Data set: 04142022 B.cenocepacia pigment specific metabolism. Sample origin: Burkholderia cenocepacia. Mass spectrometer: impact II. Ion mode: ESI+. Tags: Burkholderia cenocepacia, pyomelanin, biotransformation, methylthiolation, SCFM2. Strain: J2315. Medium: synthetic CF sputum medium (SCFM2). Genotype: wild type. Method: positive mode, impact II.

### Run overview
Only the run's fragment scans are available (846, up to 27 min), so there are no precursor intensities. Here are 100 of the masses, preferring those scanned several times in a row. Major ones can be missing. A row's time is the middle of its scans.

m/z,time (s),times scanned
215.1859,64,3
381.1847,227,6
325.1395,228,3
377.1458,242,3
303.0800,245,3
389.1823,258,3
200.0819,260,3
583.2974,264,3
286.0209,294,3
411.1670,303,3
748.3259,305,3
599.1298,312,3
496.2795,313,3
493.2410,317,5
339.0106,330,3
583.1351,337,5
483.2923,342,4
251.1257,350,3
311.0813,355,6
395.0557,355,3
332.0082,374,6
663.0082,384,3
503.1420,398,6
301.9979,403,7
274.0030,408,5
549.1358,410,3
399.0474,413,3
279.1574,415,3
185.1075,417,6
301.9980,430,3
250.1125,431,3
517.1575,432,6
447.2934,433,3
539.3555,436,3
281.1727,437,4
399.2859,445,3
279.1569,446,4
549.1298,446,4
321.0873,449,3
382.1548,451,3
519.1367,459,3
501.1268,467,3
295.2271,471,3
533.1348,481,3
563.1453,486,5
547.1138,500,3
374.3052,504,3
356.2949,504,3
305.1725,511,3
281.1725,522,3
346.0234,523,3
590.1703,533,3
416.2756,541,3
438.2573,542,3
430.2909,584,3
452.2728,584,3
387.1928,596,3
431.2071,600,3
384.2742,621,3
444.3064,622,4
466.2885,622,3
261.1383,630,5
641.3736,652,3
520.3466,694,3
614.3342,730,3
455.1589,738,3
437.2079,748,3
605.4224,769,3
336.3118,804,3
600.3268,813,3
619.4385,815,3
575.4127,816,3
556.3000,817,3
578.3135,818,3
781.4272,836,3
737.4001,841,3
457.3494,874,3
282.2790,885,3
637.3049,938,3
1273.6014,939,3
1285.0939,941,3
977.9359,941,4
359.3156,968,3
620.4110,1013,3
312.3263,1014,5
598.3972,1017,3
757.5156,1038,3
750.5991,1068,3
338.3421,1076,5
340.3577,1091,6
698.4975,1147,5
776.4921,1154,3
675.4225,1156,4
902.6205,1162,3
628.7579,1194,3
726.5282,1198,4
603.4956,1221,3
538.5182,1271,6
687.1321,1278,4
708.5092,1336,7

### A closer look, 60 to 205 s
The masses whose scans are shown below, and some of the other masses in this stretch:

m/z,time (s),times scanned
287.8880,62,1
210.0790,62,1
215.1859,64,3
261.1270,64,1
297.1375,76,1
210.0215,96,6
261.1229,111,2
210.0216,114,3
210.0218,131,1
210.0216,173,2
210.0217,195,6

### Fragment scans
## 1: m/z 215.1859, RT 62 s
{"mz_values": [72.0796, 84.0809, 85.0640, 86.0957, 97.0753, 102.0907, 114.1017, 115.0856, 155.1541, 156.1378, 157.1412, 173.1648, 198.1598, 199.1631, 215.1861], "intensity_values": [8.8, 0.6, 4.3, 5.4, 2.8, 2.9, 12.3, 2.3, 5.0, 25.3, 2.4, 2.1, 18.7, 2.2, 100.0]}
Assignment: Ion C10H23N4O+, likely [M+H]+ of C10H22N4O; structure open.
Chance of each structure for C10H22N4O [M+H]+:
- CC(C)CC(=O)NCCCCNC(=N)N (in silico) (0.10)
- N-[4-(diaminomethylideneamino)butyl]pentanamide, CCCCC(=O)NCCCCNC(=N)N (in silico) (0.03)
- something else (0.87)
Assigned peaks:
- 72.0796 C4H10N+ loss of C6H13N3O
- 85.0640 C5H9O+ loss of C5H14N4
- 86.0957 C5H12N+ loss of C5H11N3O
- 97.0753 C5H9N2+ loss of C5H14N2O
- 102.0907 C5H12NO+ loss of C5H11N3
- 114.1017 C5H12N3+ loss of C5H11NO
- 115.0856 C5H11N2O+ loss of C5H12N2
- 155.1541 C9H19N2+ loss of CH4N2O
- 156.1378 C9H18NO+ loss of CH5N3
- 173.1648 C9H21N2O+ loss of CH2N2
- 198.1598 C10H20N3O+ loss of NH3
- 215.1861 C10H23N4O+ (precursor)

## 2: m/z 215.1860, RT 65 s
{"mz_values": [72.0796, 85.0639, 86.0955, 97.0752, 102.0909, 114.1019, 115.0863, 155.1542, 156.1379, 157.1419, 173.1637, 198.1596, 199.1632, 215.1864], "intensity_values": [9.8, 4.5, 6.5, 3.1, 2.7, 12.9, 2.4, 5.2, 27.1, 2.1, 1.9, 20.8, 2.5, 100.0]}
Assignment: Ion C10H23N4O+, likely [M+H]+ of C10H22N4O; structure open.
Chance of each structure for C10H22N4O [M+H]+:
- CC(C)CC(=O)NCCCCNC(=N)N (in silico) (0.10)
- N-[4-(diaminomethylideneamino)butyl]pentanamide, CCCCC(=O)NCCCCNC(=N)N (in silico) (0.03)
- something else (0.87)
Assigned peaks:
- 72.0796 C4H10N+ loss of C6H13N3O
- 85.0639 C5H9O+ loss of C5H14N4
- 86.0955 C5H12N+ loss of C5H11N3O
- 97.0752 C5H9N2+ loss of C5H14N2O
- 102.0909 C5H12NO+ loss of C5H11N3
- 114.1019 C5H12N3+ loss of C5H11NO
- 115.0863 C5H11N2O+ loss of C5H12N2
- 155.1542 C9H19N2+ loss of CH4N2O
- 156.1379 C9H18NO+ loss of CH5N3
- 173.1637 C9H21N2O+ loss of CH2N2
- 198.1596 C10H20N3O+ loss of NH3
- 215.1864 C10H23N4O+ (precursor)

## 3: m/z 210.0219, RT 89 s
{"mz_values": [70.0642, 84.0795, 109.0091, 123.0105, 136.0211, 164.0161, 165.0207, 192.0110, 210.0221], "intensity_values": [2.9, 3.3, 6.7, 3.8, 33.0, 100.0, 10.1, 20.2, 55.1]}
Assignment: Ion C9H8NO3S+, likely [M+H]+ of C9H7NO3S; structure open.
Chance of each structure for C9H7NO3S [M+H]+:
- 2-(2-oxo-1,3-benzothiazol-3-yl)acetic acid, O=C(O)Cn1c(=O)sc2ccccc21 (0.09)
- 2-(2-thiophen-2-yl-1,3-oxazol-4-yl)acetic acid, O=C(O)Cc1coc(-c2cccs2)n1 (0.09)
- something else (0.82)
Assigned peaks:
- 136.0211 C7H6NS+ loss of C2H2O3
- 164.0161 C8H6NOS+ loss of CH2O2
- 192.0110 C9H6NO2S+ loss of H2O
- 210.0221 C9H8NO3S+ (precursor)

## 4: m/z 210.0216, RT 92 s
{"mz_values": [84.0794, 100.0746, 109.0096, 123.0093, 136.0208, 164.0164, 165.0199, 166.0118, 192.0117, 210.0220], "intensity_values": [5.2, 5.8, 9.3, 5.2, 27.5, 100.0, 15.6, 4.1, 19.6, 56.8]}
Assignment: Ion C9H8NO3S+, likely [M+H]+ of C9H7NO3S; structure open.
Chance of each structure for C9H7NO3S [M+H]+:
- 2-(2-oxo-1,3-benzothiazol-3-yl)acetic acid, O=C(O)Cn1c(=O)sc2ccccc21 (0.09)
- 2-(2-thiophen-2-yl-1,3-oxazol-4-yl)acetic acid, O=C(O)Cc1coc(-c2cccs2)n1 (0.09)
- something else (0.82)
Assigned peaks:
- 109.0096 C6H5S+ loss of C3H3NO3
- 136.0208 C7H6NS+ loss of C2H2O3
- 164.0164 C8H6NOS+ loss of CH2O2
- 192.0117 C9H6NO2S+ loss of H2O
- 210.0220 C9H8NO3S+ (precursor)

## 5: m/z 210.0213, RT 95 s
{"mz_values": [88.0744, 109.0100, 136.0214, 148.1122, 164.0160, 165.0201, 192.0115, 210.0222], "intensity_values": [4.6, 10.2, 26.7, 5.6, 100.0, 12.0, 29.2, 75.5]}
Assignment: Ion C9H8NO3S+, likely [M+H]+ of C9H7NO3S; structure open.
Chance of each structure for C9H7NO3S [M+H]+:
- 2-(2-oxo-1,3-benzothiazol-3-yl)acetic acid, O=C(O)Cn1c(=O)sc2ccccc21 (0.09)
- 2-(2-thiophen-2-yl-1,3-oxazol-4-yl)acetic acid, O=C(O)Cc1coc(-c2cccs2)n1 (0.09)
- something else (0.82)
Assigned peaks:
- 109.0100 C6H5S+ loss of C3H3NO3
- 136.0214 C7H6NS+ loss of C2H2O3
- 164.0160 C8H6NOS+ loss of CH2O2
- 192.0115 C9H6NO2S+ loss of H2O
- 210.0222 C9H8NO3S+ (precursor)

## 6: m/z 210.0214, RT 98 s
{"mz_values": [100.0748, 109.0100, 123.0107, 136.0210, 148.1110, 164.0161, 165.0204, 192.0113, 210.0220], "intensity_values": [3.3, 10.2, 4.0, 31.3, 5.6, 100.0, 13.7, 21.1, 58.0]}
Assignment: Ion C9H8NO3S+, likely [M+H]+ of C9H7NO3S; structure open.
Chance of each structure for C9H7NO3S [M+H]+:
- 2-(2-oxo-1,3-benzothiazol-3-yl)acetic acid, O=C(O)Cn1c(=O)sc2ccccc21 (0.09)
- 2-(2-thiophen-2-yl-1,3-oxazol-4-yl)acetic acid, O=C(O)Cc1coc(-c2cccs2)n1 (0.09)
- something else (0.82)
Assigned peaks:
- 109.0100 C6H5S+ loss of C3H3NO3
- 136.0210 C7H6NS+ loss of C2H2O3
- 164.0161 C8H6NOS+ loss of CH2O2
- 192.0113 C9H6NO2S+ loss of H2O
- 210.0220 C9H8NO3S+ (precursor)

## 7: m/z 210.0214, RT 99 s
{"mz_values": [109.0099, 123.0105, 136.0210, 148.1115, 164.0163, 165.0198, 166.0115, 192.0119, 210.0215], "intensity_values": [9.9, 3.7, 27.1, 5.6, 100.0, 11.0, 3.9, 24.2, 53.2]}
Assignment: Ion C9H8NO3S+, likely [M+H]+ of C9H7NO3S; structure open.
Chance of each structure for C9H7NO3S [M+H]+:
- 2-(2-oxo-1,3-benzothiazol-3-yl)acetic acid, O=C(O)Cn1c(=O)sc2ccccc21 (0.09)
- 2-(2-thiophen-2-yl-1,3-oxazol-4-yl)acetic acid, O=C(O)Cc1coc(-c2cccs2)n1 (0.09)
- something else (0.82)
Assigned peaks:
- 109.0099 C6H5S+ loss of C3H3NO3
- 136.0210 C7H6NS+ loss of C2H2O3
- 164.0163 C8H6NOS+ loss of CH2O2
- 192.0119 C9H6NO2S+ loss of H2O
- 210.0215 C9H8NO3S+ (precursor)

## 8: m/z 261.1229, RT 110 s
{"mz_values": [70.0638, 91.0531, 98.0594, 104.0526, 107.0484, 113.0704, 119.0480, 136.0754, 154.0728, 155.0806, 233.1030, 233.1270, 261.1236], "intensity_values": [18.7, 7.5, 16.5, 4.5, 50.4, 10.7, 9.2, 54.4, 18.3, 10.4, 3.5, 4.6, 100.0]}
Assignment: Putatively cyclo(tyrosyl-prolyl) (C14H16N2O3, [M+H]+): Oc1ccc(CC2N=C(O)C3CCCN3C2=O)cc1.
Assigned peaks:
- 98.0594 C5H8NO+ loss of C9H9NO2
- 107.0484 C7H7O+ hydroxybenzyl
- 113.0704 C5H9N2O+ loss of C9H8O2
- 119.0480 C8H7O+ loss of C6H10N2O2
- 136.0754 C8H10NO+ tyrosine immonium
- 154.0728 C7H10N2O2+•
- 155.0806 C7H11N2O2+ (*C1N=C(O)C2CCCN2C1=O)
- 233.1270 C13H17N2O2+ loss of CO
- 261.1236 C14H17N2O3+ (precursor)

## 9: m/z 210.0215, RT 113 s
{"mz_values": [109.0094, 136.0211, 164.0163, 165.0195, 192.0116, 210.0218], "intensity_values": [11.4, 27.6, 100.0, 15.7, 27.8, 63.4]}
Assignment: Ion C9H8NO3S+, likely [M+H]+ of C9H7NO3S; structure open.
Chance of each structure for C9H7NO3S [M+H]+:
- 2-(2-oxo-1,3-benzothiazol-3-yl)acetic acid, O=C(O)Cn1c(=O)sc2ccccc21 (0.09)
- 2-(2-thiophen-2-yl-1,3-oxazol-4-yl)acetic acid, O=C(O)Cc1coc(-c2cccs2)n1 (0.09)
- something else (0.82)
Assigned peaks:
- 109.0094 C6H5S+ loss of C3H3NO3
- 136.0211 C7H6NS+ loss of C2H2O3
- 164.0163 C8H6NOS+ loss of CH2O2
- 192.0116 C9H6NO2S+ loss of H2O
- 210.0218 C9H8NO3S+ (precursor)

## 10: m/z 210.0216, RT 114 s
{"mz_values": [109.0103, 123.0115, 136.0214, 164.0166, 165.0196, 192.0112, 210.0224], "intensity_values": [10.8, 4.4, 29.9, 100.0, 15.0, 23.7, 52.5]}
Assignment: Ion C9H8NO3S+, likely [M+H]+ of C9H7NO3S; structure open.
Chance of each structure for C9H7NO3S [M+H]+:
- 2-(2-oxo-1,3-benzothiazol-3-yl)acetic acid, O=C(O)Cn1c(=O)sc2ccccc21 (0.09)
- 2-(2-thiophen-2-yl-1,3-oxazol-4-yl)acetic acid, O=C(O)Cc1coc(-c2cccs2)n1 (0.09)
- something else (0.82)
Assigned peaks:
- 109.0103 C6H5S+ loss of C3H3NO3
- 136.0214 C7H6NS+ loss of C2H2O3
- 164.0166 C8H6NOS+ loss of CH2O2
- 192.0112 C9H6NO2S+ loss of H2O
- 210.0224 C9H8NO3S+ (precursor)

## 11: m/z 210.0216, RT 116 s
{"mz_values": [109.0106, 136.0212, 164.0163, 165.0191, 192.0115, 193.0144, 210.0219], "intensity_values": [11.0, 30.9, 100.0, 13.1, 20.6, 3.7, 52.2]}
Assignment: Ion C9H8NO3S+, likely [M+H]+ of C9H7NO3S; structure open.
Chance of each structure for C9H7NO3S [M+H]+:
- 2-(2-oxo-1,3-benzothiazol-3-yl)acetic acid, O=C(O)Cn1c(=O)sc2ccccc21 (0.09)
- 2-(2-thiophen-2-yl-1,3-oxazol-4-yl)acetic acid, O=C(O)Cc1coc(-c2cccs2)n1 (0.09)
- something else (0.82)
Assigned peaks:
- 109.0106 C6H5S+ loss of C3H3NO3
- 136.0212 C7H6NS+ loss of C2H2O3
- 164.0163 C8H6NOS+ loss of CH2O2
- 192.0115 C9H6NO2S+ loss of H2O
- 210.0219 C9H8NO3S+ (precursor)

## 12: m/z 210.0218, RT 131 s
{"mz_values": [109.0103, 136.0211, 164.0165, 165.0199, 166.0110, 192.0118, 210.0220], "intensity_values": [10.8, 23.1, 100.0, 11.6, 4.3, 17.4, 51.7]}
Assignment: Ion C9H8NO3S+, likely [M+H]+ of C9H7NO3S; structure open.
Chance of each structure for C9H7NO3S [M+H]+:
- 2-(2-oxo-1,3-benzothiazol-3-yl)acetic acid, O=C(O)Cn1c(=O)sc2ccccc21 (0.09)
- 2-(2-thiophen-2-yl-1,3-oxazol-4-yl)acetic acid, O=C(O)Cc1coc(-c2cccs2)n1 (0.09)
- something else (0.82)
Assigned peaks:
- 109.0103 C6H5S+ loss of C3H3NO3
- 136.0211 C7H6NS+ loss of C2H2O3
- 164.0165 C8H6NOS+ loss of CH2O2
- 192.0118 C9H6NO2S+ loss of H2O
- 210.0220 C9H8NO3S+ (precursor)

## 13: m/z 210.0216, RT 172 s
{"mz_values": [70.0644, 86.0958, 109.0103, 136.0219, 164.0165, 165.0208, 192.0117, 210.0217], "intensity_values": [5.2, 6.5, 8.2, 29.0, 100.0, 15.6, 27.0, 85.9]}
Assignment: Ion C9H8NO3S+, likely [M+H]+ of C9H7NO3S; structure open.
Chance of each structure for C9H7NO3S [M+H]+:
- 2-(2-oxo-1,3-benzothiazol-3-yl)acetic acid, O=C(O)Cn1c(=O)sc2ccccc21 (0.09)
- 2-(2-thiophen-2-yl-1,3-oxazol-4-yl)acetic acid, O=C(O)Cc1coc(-c2cccs2)n1 (0.09)
- something else (0.82)
Assigned peaks:
- 109.0103 C6H5S+ loss of C3H3NO3
- 136.0219 C7H6NS+ loss of C2H2O3
- 164.0165 C8H6NOS+ loss of CH2O2
- 192.0117 C9H6NO2S+ loss of H2O
- 210.0217 C9H8NO3S+ (precursor)

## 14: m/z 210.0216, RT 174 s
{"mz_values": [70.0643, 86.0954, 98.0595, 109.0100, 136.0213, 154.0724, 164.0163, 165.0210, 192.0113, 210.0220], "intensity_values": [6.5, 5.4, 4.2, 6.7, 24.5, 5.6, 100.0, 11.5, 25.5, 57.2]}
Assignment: Ion C9H8NO3S+, likely [M+H]+ of C9H7NO3S; structure open.
Chance of each structure for C9H7NO3S [M+H]+:
- 2-(2-oxo-1,3-benzothiazol-3-yl)acetic acid, O=C(O)Cn1c(=O)sc2ccccc21 (0.09)
- 2-(2-thiophen-2-yl-1,3-oxazol-4-yl)acetic acid, O=C(O)Cc1coc(-c2cccs2)n1 (0.09)
- something else (0.82)
Assigned peaks:
- 109.0100 C6H5S+ loss of C3H3NO3
- 136.0213 C7H6NS+ loss of C2H2O3
- 164.0163 C8H6NOS+ loss of CH2O2
- 192.0113 C9H6NO2S+ loss of H2O
- 210.0220 C9H8NO3S+ (precursor)

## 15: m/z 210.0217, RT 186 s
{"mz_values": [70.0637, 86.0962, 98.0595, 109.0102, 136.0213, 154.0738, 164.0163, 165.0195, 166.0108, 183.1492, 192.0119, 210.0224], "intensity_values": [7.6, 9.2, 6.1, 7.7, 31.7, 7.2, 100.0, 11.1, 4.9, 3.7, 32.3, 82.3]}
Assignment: Ion C9H8NO3S+, likely [M+H]+ of C9H7NO3S; structure open.
Chance of each structure for C9H7NO3S [M+H]+:
- 2-(2-oxo-1,3-benzothiazol-3-yl)acetic acid, O=C(O)Cn1c(=O)sc2ccccc21 (0.09)
- 2-(2-thiophen-2-yl-1,3-oxazol-4-yl)acetic acid, O=C(O)Cc1coc(-c2cccs2)n1 (0.09)
- something else (0.82)
Assigned peaks:
- 109.0102 C6H5S+ loss of C3H3NO3
- 136.0213 C7H6NS+ loss of C2H2O3
- 164.0163 C8H6NOS+ loss of CH2O2
- 192.0119 C9H6NO2S+ loss of H2O
- 210.0224 C9H8NO3S+ (precursor)

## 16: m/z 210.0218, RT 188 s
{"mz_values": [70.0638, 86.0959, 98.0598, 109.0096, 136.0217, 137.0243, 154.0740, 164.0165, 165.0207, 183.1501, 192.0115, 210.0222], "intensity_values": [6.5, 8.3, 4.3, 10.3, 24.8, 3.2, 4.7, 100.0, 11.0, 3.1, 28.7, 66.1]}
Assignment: Ion C9H8NO3S+, likely [M+H]+ of C9H7NO3S; structure open.
Chance of each structure for C9H7NO3S [M+H]+:
- 2-(2-oxo-1,3-benzothiazol-3-yl)acetic acid, O=C(O)Cn1c(=O)sc2ccccc21 (0.09)
- 2-(2-thiophen-2-yl-1,3-oxazol-4-yl)acetic acid, O=C(O)Cc1coc(-c2cccs2)n1 (0.09)
- something else (0.82)
Assigned peaks:
- 109.0096 C6H5S+ loss of C3H3NO3
- 136.0217 C7H6NS+ loss of C2H2O3
- 164.0165 C8H6NOS+ loss of CH2O2
- 192.0115 C9H6NO2S+ loss of H2O
- 210.0222 C9H8NO3S+ (precursor)

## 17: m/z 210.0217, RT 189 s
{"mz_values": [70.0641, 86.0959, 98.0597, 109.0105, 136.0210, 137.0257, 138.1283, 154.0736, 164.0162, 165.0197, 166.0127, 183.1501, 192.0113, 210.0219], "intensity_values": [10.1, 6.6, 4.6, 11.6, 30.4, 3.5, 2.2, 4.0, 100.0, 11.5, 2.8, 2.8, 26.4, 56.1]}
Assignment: Ion C9H8NO3S+, likely [M+H]+ of C9H7NO3S; structure open.
Chance of each structure for C9H7NO3S [M+H]+:
- 2-(2-oxo-1,3-benzothiazol-3-yl)acetic acid, O=C(O)Cn1c(=O)sc2ccccc21 (0.09)
- 2-(2-thiophen-2-yl-1,3-oxazol-4-yl)acetic acid, O=C(O)Cc1coc(-c2cccs2)n1 (0.09)
- something else (0.82)
Assigned peaks:
- 109.0105 C6H5S+ loss of C3H3NO3
- 136.0210 C7H6NS+ loss of C2H2O3
- 164.0162 C8H6NOS+ loss of CH2O2
- 192.0113 C9H6NO2S+ loss of H2O
- 210.0219 C9H8NO3S+ (precursor)

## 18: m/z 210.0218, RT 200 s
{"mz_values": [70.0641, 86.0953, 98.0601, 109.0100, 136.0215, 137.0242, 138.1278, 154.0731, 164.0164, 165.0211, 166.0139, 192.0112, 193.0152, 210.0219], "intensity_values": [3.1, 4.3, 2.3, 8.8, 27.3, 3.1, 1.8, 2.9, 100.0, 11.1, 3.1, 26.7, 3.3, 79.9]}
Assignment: Ion C9H8NO3S+, likely [M+H]+ of C9H7NO3S; structure open.
Chance of each structure for C9H7NO3S [M+H]+:
- 2-(2-oxo-1,3-benzothiazol-3-yl)acetic acid, O=C(O)Cn1c(=O)sc2ccccc21 (0.09)
- 2-(2-thiophen-2-yl-1,3-oxazol-4-yl)acetic acid, O=C(O)Cc1coc(-c2cccs2)n1 (0.09)
- something else (0.82)
Assigned peaks:
- 109.0100 C6H5S+ loss of C3H3NO3
- 136.0215 C7H6NS+ loss of C2H2O3
- 164.0164 C8H6NOS+ loss of CH2O2
- 192.0112 C9H6NO2S+ loss of H2O
- 210.0219 C9H8NO3S+ (precursor)

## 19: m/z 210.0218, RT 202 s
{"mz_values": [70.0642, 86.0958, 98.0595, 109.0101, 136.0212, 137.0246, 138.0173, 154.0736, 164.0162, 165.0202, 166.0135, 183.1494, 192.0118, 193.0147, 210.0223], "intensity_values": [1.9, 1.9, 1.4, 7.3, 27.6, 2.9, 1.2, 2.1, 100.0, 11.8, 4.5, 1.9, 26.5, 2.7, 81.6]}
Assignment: Ion C9H8NO3S+, likely [M+H]+ of C9H7NO3S; structure open.
Chance of each structure for C9H7NO3S [M+H]+:
- 2-(2-oxo-1,3-benzothiazol-3-yl)acetic acid, O=C(O)Cn1c(=O)sc2ccccc21 (0.09)
- 2-(2-thiophen-2-yl-1,3-oxazol-4-yl)acetic acid, O=C(O)Cc1coc(-c2cccs2)n1 (0.09)
- something else (0.82)
Assigned peaks:
- 109.0101 C6H5S+ loss of C3H3NO3
- 136.0212 C7H6NS+ loss of C2H2O3
- 164.0162 C8H6NOS+ loss of CH2O2
- 192.0118 C9H6NO2S+ loss of H2O
- 210.0223 C9H8NO3S+ (precursor)

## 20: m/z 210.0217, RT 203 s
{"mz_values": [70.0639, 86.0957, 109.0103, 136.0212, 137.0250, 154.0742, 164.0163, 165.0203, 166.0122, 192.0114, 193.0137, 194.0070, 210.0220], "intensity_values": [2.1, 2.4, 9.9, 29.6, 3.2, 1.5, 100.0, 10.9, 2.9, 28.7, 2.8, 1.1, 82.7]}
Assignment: Ion C9H8NO3S+, likely [M+H]+ of C9H7NO3S; structure open.
Chance of each structure for C9H7NO3S [M+H]+:
- 2-(2-oxo-1,3-benzothiazol-3-yl)acetic acid, O=C(O)Cn1c(=O)sc2ccccc21 (0.09)
- 2-(2-thiophen-2-yl-1,3-oxazol-4-yl)acetic acid, O=C(O)Cc1coc(-c2cccs2)n1 (0.09)
- something else (0.82)
Assigned peaks:
- 109.0103 C6H5S+ loss of C3H3NO3
- 136.0212 C7H6NS+ loss of C2H2O3
- 164.0163 C8H6NOS+ loss of CH2O2
- 192.0114 C9H6NO2S+ loss of H2O
- 210.0220 C9H8NO3S+ (precursor)

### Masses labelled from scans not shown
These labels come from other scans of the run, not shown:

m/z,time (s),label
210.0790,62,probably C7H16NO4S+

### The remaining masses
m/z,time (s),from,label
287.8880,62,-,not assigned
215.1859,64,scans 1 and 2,probably C10H22N4O [M+H]+
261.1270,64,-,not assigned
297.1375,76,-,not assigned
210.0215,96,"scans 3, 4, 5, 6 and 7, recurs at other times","probably C9H7NO3S [M+H]+ (perhaps background, or a peak's tail)"
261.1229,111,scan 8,"putatively cyclo(tyrosyl-prolyl), C14H16N2O3 [M+H]+"
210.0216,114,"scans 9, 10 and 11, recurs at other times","probably C9H7NO3S [M+H]+ (perhaps background, or a peak's tail)"
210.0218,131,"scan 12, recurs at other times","probably C9H7NO3S [M+H]+ (perhaps background, or a peak's tail)"
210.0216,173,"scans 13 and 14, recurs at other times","probably C9H7NO3S [M+H]+ (perhaps background, or a peak's tail)"
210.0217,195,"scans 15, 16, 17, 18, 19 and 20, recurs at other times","probably C9H7NO3S [M+H]+ (perhaps background, or a peak's tail)"